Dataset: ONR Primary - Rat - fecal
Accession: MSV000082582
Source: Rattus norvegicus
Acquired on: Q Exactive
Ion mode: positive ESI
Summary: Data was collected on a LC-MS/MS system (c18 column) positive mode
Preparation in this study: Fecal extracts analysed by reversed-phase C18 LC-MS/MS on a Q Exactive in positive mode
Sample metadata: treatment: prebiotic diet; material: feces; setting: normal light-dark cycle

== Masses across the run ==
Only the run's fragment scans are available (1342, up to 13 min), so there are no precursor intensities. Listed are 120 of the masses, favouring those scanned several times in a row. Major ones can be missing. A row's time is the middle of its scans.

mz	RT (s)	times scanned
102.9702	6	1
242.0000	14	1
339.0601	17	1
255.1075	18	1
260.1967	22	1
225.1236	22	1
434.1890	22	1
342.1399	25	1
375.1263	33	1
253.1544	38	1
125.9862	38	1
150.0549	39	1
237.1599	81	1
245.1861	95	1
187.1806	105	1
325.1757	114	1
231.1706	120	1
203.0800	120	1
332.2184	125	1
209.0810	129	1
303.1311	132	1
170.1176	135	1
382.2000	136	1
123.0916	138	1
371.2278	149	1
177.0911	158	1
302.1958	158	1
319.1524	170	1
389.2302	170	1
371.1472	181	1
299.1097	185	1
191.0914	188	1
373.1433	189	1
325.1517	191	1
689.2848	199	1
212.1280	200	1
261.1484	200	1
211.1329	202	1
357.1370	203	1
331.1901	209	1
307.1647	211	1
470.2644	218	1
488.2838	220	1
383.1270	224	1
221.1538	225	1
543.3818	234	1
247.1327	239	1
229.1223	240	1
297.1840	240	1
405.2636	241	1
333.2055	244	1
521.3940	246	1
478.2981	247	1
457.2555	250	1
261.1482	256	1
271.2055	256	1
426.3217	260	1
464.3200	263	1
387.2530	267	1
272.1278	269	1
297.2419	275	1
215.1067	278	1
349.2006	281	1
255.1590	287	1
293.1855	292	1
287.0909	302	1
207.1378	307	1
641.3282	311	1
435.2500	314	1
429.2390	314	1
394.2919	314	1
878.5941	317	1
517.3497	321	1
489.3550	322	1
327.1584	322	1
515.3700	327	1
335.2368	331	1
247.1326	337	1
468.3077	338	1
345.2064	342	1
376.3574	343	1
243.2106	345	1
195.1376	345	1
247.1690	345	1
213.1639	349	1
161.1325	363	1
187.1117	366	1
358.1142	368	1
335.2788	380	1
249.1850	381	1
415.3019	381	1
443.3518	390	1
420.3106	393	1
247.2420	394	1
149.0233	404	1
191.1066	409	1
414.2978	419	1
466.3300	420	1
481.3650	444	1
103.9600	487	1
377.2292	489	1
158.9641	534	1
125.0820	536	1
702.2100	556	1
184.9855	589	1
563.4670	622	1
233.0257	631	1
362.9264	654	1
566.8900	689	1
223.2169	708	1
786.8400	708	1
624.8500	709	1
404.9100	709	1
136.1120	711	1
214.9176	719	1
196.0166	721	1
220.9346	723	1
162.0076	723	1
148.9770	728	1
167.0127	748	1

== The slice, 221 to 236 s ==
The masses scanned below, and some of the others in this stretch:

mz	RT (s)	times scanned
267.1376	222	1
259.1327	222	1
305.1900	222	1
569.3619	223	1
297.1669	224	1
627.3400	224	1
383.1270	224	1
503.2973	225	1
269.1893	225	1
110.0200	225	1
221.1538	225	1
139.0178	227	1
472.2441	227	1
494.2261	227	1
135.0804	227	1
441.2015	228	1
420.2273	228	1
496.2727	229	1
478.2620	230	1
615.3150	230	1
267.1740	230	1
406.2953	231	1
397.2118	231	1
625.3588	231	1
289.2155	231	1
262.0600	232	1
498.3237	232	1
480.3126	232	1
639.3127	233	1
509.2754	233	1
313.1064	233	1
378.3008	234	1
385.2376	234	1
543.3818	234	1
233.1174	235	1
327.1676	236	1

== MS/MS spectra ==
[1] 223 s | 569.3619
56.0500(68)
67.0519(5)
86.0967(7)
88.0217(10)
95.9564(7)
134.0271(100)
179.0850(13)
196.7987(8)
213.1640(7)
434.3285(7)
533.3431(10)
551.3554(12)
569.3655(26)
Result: C30H53N2O6S+; most likely C30H52N2O6S as [M+H]+. No structure assigned. Estimated probability 0.95. Likely class: Steroids and steroid derivatives.
Peak formulas, by exact mass: m/z 569.3655 C30H53N2O6S+ precursor | m/z 533.3431 C30H49N2O4S+ loss of 2 H2O | m/z 213.1640 C16H21+ | m/z 134.0271 C4H8NO2S+ | m/z 88.0217 C3H6NS+ | m/z 86.0967 C5H12N+ | m/z 56.0500 C3H6N+

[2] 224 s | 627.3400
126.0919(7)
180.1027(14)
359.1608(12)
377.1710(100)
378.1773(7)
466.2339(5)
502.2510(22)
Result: Ion formula probably C33H47N4O8+. Estimated probability 0.63.
Peak formulas, by exact mass: m/z 466.2339 C26H32N3O5+ | m/z 377.1710 C19H25N2O6+ | m/z 359.1608 C19H23N2O5+ | m/z 180.1027 C10H14NO2+ | m/z 126.0919 C7H12NO+

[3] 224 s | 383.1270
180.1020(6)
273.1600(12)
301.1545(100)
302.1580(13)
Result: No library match. Candidate ion formulas, none certain: C17H23N2O6S+ 0.42.

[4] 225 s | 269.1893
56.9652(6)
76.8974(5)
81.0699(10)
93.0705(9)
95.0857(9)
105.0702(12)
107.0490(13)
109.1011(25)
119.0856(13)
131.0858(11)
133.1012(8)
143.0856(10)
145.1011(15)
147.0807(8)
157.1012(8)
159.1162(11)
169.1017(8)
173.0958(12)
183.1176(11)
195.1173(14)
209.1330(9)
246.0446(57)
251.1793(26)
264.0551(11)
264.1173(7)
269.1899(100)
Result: Ion formula probably C19H25O+. Estimated probability 0.77.
Peak formulas, by exact mass: m/z 269.1899 C19H25O+ precursor | m/z 251.1793 C19H23+ loss of H2O | m/z 209.1330 C16H17+ loss of C3H8O | m/z 195.1173 C15H15+ loss of C4H10O | m/z 183.1176 C14H15+ loss of C5H10O | m/z 173.0958 C12H13O+ loss of C7H12 | m/z 169.1017 C13H13+ | m/z 159.1162 C12H15+ | m/z 157.1012 C12H13+ | m/z 147.0807 C10H11O+ | m/z 145.1011 C11H13+ | m/z 143.0856 C11H11+ | m/z 133.1012 C10H13+ | m/z 131.0858 C10H11+ | m/z 119.0856 C9H11+ | m/z 109.1011 C8H13+ | m/z 107.0490 C7H7O+ | m/z 105.0702 C8H9+ | m/z 95.0857 C7H11+ | m/z 93.0705 C7H9+ | m/z 81.0699 C6H9+

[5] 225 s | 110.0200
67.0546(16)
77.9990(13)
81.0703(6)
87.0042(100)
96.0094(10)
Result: Reads as inorganic or metal-containing ion. A better scan would help confirm this. Estimated probability 0.90.

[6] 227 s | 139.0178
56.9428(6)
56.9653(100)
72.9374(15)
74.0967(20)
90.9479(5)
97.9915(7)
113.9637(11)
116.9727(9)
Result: Reads as inorganic or metal-containing ion. Estimated probability 0.80.

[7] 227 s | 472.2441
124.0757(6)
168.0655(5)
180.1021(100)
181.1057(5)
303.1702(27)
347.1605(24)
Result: Ion formula probably C25H34N3O6+. A better scan would help confirm this. Estimated probability 0.89.
Peak formulas, by exact mass: m/z 347.1605 C18H23N2O5+ | m/z 303.1702 C17H23N2O3+ | m/z 180.1021 C10H14NO2+ | m/z 168.0655 C8H10NO3+ | m/z 124.0757 C7H10NO+

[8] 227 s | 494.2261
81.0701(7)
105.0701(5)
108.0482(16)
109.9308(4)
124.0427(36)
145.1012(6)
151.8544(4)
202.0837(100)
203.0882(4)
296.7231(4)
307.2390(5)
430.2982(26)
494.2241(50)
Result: Ion formula probably C25H33N3NaO6+. Another ion of the same compound would help confirm this. Estimated probability 0.87.
Peak formulas, by exact mass: m/z 494.2241 C25H33N3NaO6+ precursor | m/z 202.0837 C10H13NNaO2+ | m/z 145.1012 C11H13+ | m/z 105.0701 C8H9+ | m/z 81.0701 C6H9+

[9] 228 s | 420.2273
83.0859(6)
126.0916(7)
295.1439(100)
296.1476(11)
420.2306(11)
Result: Ion formula probably C25H30N3O3+. Estimated probability 0.71.
Peak formulas, by exact mass: m/z 420.2306 C25H30N3O3+ precursor | m/z 295.1439 C18H19N2O2+ | m/z 126.0916 C7H12NO+ | m/z 83.0859 C6H11+

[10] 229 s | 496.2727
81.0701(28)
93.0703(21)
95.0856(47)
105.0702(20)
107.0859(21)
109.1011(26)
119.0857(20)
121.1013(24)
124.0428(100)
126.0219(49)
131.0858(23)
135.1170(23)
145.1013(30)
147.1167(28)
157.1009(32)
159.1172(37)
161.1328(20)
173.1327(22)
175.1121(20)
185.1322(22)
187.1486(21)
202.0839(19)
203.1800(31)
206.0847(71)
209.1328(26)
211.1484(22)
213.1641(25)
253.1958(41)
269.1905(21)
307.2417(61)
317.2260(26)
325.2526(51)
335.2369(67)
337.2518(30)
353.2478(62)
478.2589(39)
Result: The ion is C26H42NO6S+. Estimated probability 0.94. Likely class: Steroids and steroid derivatives.
Peak formulas, by exact mass: m/z 353.2478 C24H33O2+ | m/z 337.2518 C24H33O+ | m/z 335.2369 C24H31O+ | m/z 325.2526 C23H33O+ | m/z 317.2260 C24H29+ | m/z 307.2417 C23H31+ | m/z 269.1905 C19H25O+ | m/z 253.1958 C19H25+ | m/z 213.1641 C16H21+ | m/z 211.1484 C16H19+ | m/z 209.1328 C16H17+ | m/z 206.0847 C8H16NO3S+ | m/z 203.1800 C15H23+ | m/z 187.1486 C14H19+ | m/z 185.1322 C14H17+ | m/z 175.1121 C12H15O+ | m/z 173.1327 C13H17+ | m/z 161.1328 C12H17+ | m/z 159.1172 C12H15+ | m/z 157.1009 C12H13+ | m/z 147.1167 C11H15+ | m/z 145.1013 C11H13+ | m/z 135.1170 C10H15+ | m/z 131.0858 C10H11+ | m/z 126.0219 C2H8NO3S+ | m/z 124.0428 C3H10NO2S+ | m/z 121.1013 C9H13+ | m/z 119.0857 C9H11+ | m/z 109.1011 C8H13+ | m/z 107.0859 C8H11+ | m/z 105.0702 C8H9+ | m/z 95.0856 C7H11+ | m/z 93.0703 C7H9+ | m/z 81.0701 C6H9+

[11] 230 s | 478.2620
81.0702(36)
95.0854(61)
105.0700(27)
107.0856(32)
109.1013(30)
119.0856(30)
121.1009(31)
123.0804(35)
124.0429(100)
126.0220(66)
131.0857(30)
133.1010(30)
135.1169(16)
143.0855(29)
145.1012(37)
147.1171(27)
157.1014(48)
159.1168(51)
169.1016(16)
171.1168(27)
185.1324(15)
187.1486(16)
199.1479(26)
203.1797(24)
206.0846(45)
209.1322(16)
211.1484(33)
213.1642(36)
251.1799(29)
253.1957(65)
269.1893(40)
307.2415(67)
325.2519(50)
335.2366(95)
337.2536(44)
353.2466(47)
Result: The ion is C26H40NO5S+. Estimated probability 0.99. Likely class: Steroids and steroid derivatives.
Peak formulas, by exact mass: m/z 353.2466 C24H33O2+ | m/z 337.2536 C24H33O+ | m/z 335.2366 C24H31O+ | m/z 325.2519 C23H33O+ | m/z 307.2415 C23H31+ | m/z 269.1893 C19H25O+ | m/z 253.1957 C19H25+ | m/z 251.1799 C19H23+ | m/z 213.1642 C16H21+ | m/z 211.1484 C16H19+ | m/z 209.1322 C16H17+ | m/z 206.0846 C8H16NO3S+ | m/z 203.1797 C15H23+ | m/z 199.1479 C15H19+ | m/z 187.1486 C14H19+ | m/z 185.1324 C14H17+ | m/z 171.1168 C13H15+ | m/z 169.1016 C13H13+ | m/z 159.1168 C12H15+ | m/z 157.1014 C12H13+ | m/z 147.1171 C11H15+ | m/z 145.1012 C11H13+ | m/z 143.0855 C11H11+ | m/z 135.1169 C10H15+ | m/z 133.1010 C10H13+ | m/z 131.0857 C10H11+ | m/z 126.0220 C2H8NO3S+ | m/z 124.0429 C3H10NO2S+ | m/z 123.0804 C8H11O+ | m/z 121.1009 C9H13+ | m/z 119.0856 C9H11+ | m/z 109.1013 C8H13+ | m/z 107.0856 C8H11+ | m/z 105.0700 C8H9+ | m/z 95.0854 C7H11+ | m/z 81.0702 C6H9+

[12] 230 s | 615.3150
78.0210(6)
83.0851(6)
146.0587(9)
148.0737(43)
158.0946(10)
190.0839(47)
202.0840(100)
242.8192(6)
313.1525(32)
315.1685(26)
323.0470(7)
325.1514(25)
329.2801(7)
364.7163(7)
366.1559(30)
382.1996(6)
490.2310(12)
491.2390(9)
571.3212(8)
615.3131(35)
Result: Tentatively Urobilinogen, CCC1=C(C)C(Cc2[nH]c(Cc3[nH]c(CC4NC(=O)C(C)=C4CC)c(C)c3CCC(=O)O)c(CCC(=O)O)c2C)NC1=O (C33H44N4O6, [M+Na]+). Estimated probability 0.68. Likely class: Tetrapyrroles and derivatives.
Candidates for C33H44N4O6 [M+Na]+, with the chance of each: Urobilinogen, CCC1=C(C)C(Cc2[nH]c(Cc3[nH]c(CC4NC(=O)C(C)=C4CC)c(C)c3CCC(=O)O)c(CCC(=O)O)c2C)NC1=O 0.68 | CCC1=C(C)C(Cc2[nH]c(Cc3[nH]c(CC4NC(=O)C(CC)=C4C)c(C)c3CCC(=O)O)c(CCC(=O)O)c2C)NC1=O 0.08 | something else 0.24
Peak formulas, by exact mass: m/z 615.3131 C33H44N4NaO6+ precursor | m/z 490.2310 C26H33N3NaO5+ | m/z 382.1996 C21H29NNaO4+ | m/z 366.1559 C19H23N2NaO4+• | m/z 329.2801 C18H37N2O3+ | m/z 315.1685 C16H24N2NaO3+ | m/z 313.1525 C16H22N2NaO3+ | m/z 202.0840 C10H13NNaO2+ | m/z 190.0839 C9H13NNaO2+ | m/z 158.0946 C9H13NNa+ | m/z 148.0737 C7H11NNaO+ | m/z 83.0851 C6H11+

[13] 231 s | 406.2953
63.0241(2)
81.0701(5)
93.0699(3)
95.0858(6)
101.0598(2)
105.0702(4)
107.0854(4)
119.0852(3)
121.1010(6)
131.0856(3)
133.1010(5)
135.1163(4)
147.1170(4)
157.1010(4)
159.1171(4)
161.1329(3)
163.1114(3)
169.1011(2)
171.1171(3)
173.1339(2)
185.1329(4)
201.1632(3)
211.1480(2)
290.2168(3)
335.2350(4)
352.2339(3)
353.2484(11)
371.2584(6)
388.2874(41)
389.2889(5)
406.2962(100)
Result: The ion is C24H40NO4+.

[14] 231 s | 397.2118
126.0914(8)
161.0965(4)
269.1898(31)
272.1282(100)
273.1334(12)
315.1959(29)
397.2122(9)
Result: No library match. Candidate ion formulas, none certain: C23H29N2O4+ 0.71. The first would be C23H28N2O4 as [M+H]+. Assuming C23H29N2O4+: fragment formulas: 315.1959 C20H27O3+, 272.1282 C16H18NO3+, 269.1898 C19H25O+, 161.0965 C11H13O+, 126.0914 C7H12NO+.

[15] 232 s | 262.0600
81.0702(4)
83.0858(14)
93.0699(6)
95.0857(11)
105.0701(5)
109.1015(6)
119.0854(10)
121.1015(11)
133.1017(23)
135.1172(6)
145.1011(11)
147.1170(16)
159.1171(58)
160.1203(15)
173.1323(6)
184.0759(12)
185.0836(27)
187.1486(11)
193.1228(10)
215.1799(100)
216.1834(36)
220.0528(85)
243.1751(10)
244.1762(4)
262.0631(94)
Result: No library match. No formula scored well. By mass alone: 83.0858 C6H11+.

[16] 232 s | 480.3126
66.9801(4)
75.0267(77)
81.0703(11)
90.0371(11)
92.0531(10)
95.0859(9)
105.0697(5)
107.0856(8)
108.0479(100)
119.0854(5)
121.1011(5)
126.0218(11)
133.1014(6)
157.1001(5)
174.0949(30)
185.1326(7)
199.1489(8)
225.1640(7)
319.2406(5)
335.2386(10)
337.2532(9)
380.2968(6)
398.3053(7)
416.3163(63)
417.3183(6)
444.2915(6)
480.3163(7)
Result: Tentatively CSCCNC(=O)CCC(C)C1CCC2C3C(=O)CC4CC(O)CCC4(C)C3CC(O)C12C (C27H45NO4S, [M+H]+). Estimated probability 0.64.
Candidates for C27H45NO4S [M+H]+, with the chance of each: CSCCNC(=O)CCC(C)C1CCC2C3C(=O)CC4CC(O)CCC4(C)C3CC(O)C12C 0.64 | something else 0.36
Peak formulas, by exact mass: m/z 480.3163 C27H46NO4S+ precursor | m/z 416.3163 C26H42NO3+ loss of CH4OS | m/z 398.3053 C26H40NO2+ | m/z 337.2532 C24H33O+ | m/z 335.2386 C24H31O+ | m/z 225.1640 C17H21+ | m/z 199.1489 C15H19+ | m/z 185.1326 C14H17+ | m/z 174.0949 C8H16NOS+ | m/z 133.1014 C10H13+ | m/z 126.0218 C2H8NO3S+ | m/z 121.1011 C9H13+ | m/z 119.0854 C9H11+ | m/z 108.0479 C3H10NOS+ | m/z 107.0856 C8H11+ | m/z 105.0697 C8H9+ | m/z 95.0859 C7H11+ | m/z 92.0531 C3H10NS+ | m/z 90.0371 C3H8NS+ | m/z 81.0703 C6H9+ | m/z 75.0267 C3H7S+

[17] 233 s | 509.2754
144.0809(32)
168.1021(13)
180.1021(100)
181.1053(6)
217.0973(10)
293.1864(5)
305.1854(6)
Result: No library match. Candidate ion formulas, none certain: C28H37N4O5+ 0.27. By mass alone: 144.0809 C10H10N+.

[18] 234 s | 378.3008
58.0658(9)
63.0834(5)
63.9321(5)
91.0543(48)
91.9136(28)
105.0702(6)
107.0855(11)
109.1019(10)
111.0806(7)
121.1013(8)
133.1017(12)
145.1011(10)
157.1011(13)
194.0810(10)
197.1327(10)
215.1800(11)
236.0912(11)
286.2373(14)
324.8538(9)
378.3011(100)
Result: Ion formula probably C23H40NO3+. Estimated probability 0.75.
Peak formulas, by exact mass: m/z 378.3011 C23H40NO3+ precursor | m/z 286.2373 C16H32NO3+ loss of C7H8 | m/z 215.1800 C16H23+ | m/z 197.1327 C15H17+ | m/z 194.0810 C10H12NO3+ | m/z 157.1011 C12H13+ | m/z 145.1011 C11H13+ | m/z 133.1017 C10H13+ | m/z 121.1013 C9H13+ | m/z 111.0806 C7H11O+ | m/z 109.1019 C8H13+ | m/z 107.0855 C8H11+ | m/z 105.0702 C8H9+ | m/z 91.0543 C7H7+ | m/z 58.0658 C3H8N+

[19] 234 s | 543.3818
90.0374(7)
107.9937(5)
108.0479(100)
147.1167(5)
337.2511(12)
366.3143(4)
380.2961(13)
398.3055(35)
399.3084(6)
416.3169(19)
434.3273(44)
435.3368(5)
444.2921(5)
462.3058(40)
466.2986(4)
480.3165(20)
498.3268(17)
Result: Ion formula probably C29H55N2O5S+. Estimated probability 0.67.
Peak formulas, by exact mass: m/z 498.3268 C27H48NO5S+ loss of C2H7N | m/z 480.3165 C27H46NO4S+ | m/z 466.2986 C26H44NO4S+ | m/z 462.3058 C27H44NO3S+ | m/z 444.2921 C27H42NO2S+ | m/z 435.3368 C29H43N2O+ | m/z 434.3273 C26H44NO4+ | m/z 416.3169 C26H42NO3+ | m/z 398.3055 C26H40NO2+ | m/z 380.2961 C26H38NO+ | m/z 337.2511 C16H37N2O3S+ | m/z 147.1167 C11H15+ | m/z 108.0479 C3H10NOS+ | m/z 107.9937 CH2NO5+ | m/z 90.0374 C3H8NS+

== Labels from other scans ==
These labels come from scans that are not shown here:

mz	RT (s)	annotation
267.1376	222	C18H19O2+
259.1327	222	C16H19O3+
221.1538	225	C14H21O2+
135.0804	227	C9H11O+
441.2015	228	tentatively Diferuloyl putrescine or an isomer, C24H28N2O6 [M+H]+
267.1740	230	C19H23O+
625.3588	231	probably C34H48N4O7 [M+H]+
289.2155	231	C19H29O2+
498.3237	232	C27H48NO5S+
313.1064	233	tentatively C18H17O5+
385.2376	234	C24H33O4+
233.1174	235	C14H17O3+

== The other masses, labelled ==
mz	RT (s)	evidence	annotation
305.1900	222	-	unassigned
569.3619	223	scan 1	probably C30H52N2O6S [M+H]+
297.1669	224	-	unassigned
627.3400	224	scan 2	tentatively C33H47N4O8+
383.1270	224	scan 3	unassigned
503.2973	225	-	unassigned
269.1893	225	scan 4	tentatively C19H25O+
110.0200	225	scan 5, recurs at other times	probably an inorganic or metal-containing ion (perhaps background, or a peak's tail)
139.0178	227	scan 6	probably an inorganic or metal-containing ion
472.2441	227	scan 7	tentatively C25H34N3O6+
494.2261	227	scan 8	tentatively C25H33N3NaO6+
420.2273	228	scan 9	tentatively C25H30N3O3+
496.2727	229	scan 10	C26H42NO6S+
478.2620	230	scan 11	C26H40NO5S+
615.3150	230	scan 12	tentatively Urobilinogen, C33H44N4O6 [M+Na]+
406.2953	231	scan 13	probably C24H40NO4+
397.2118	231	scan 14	unassigned
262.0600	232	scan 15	unassigned
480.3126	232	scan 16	tentatively CSCCNC(=O)CCC(C)C1CCC2C3C(=O)CC4CC(O)CCC4(C)C3CC(O)C12C, C27H45NO4S [M+H]+
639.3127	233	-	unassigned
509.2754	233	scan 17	unassigned
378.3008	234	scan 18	tentatively C23H40NO3+
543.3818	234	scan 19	tentatively C29H55N2O5S+
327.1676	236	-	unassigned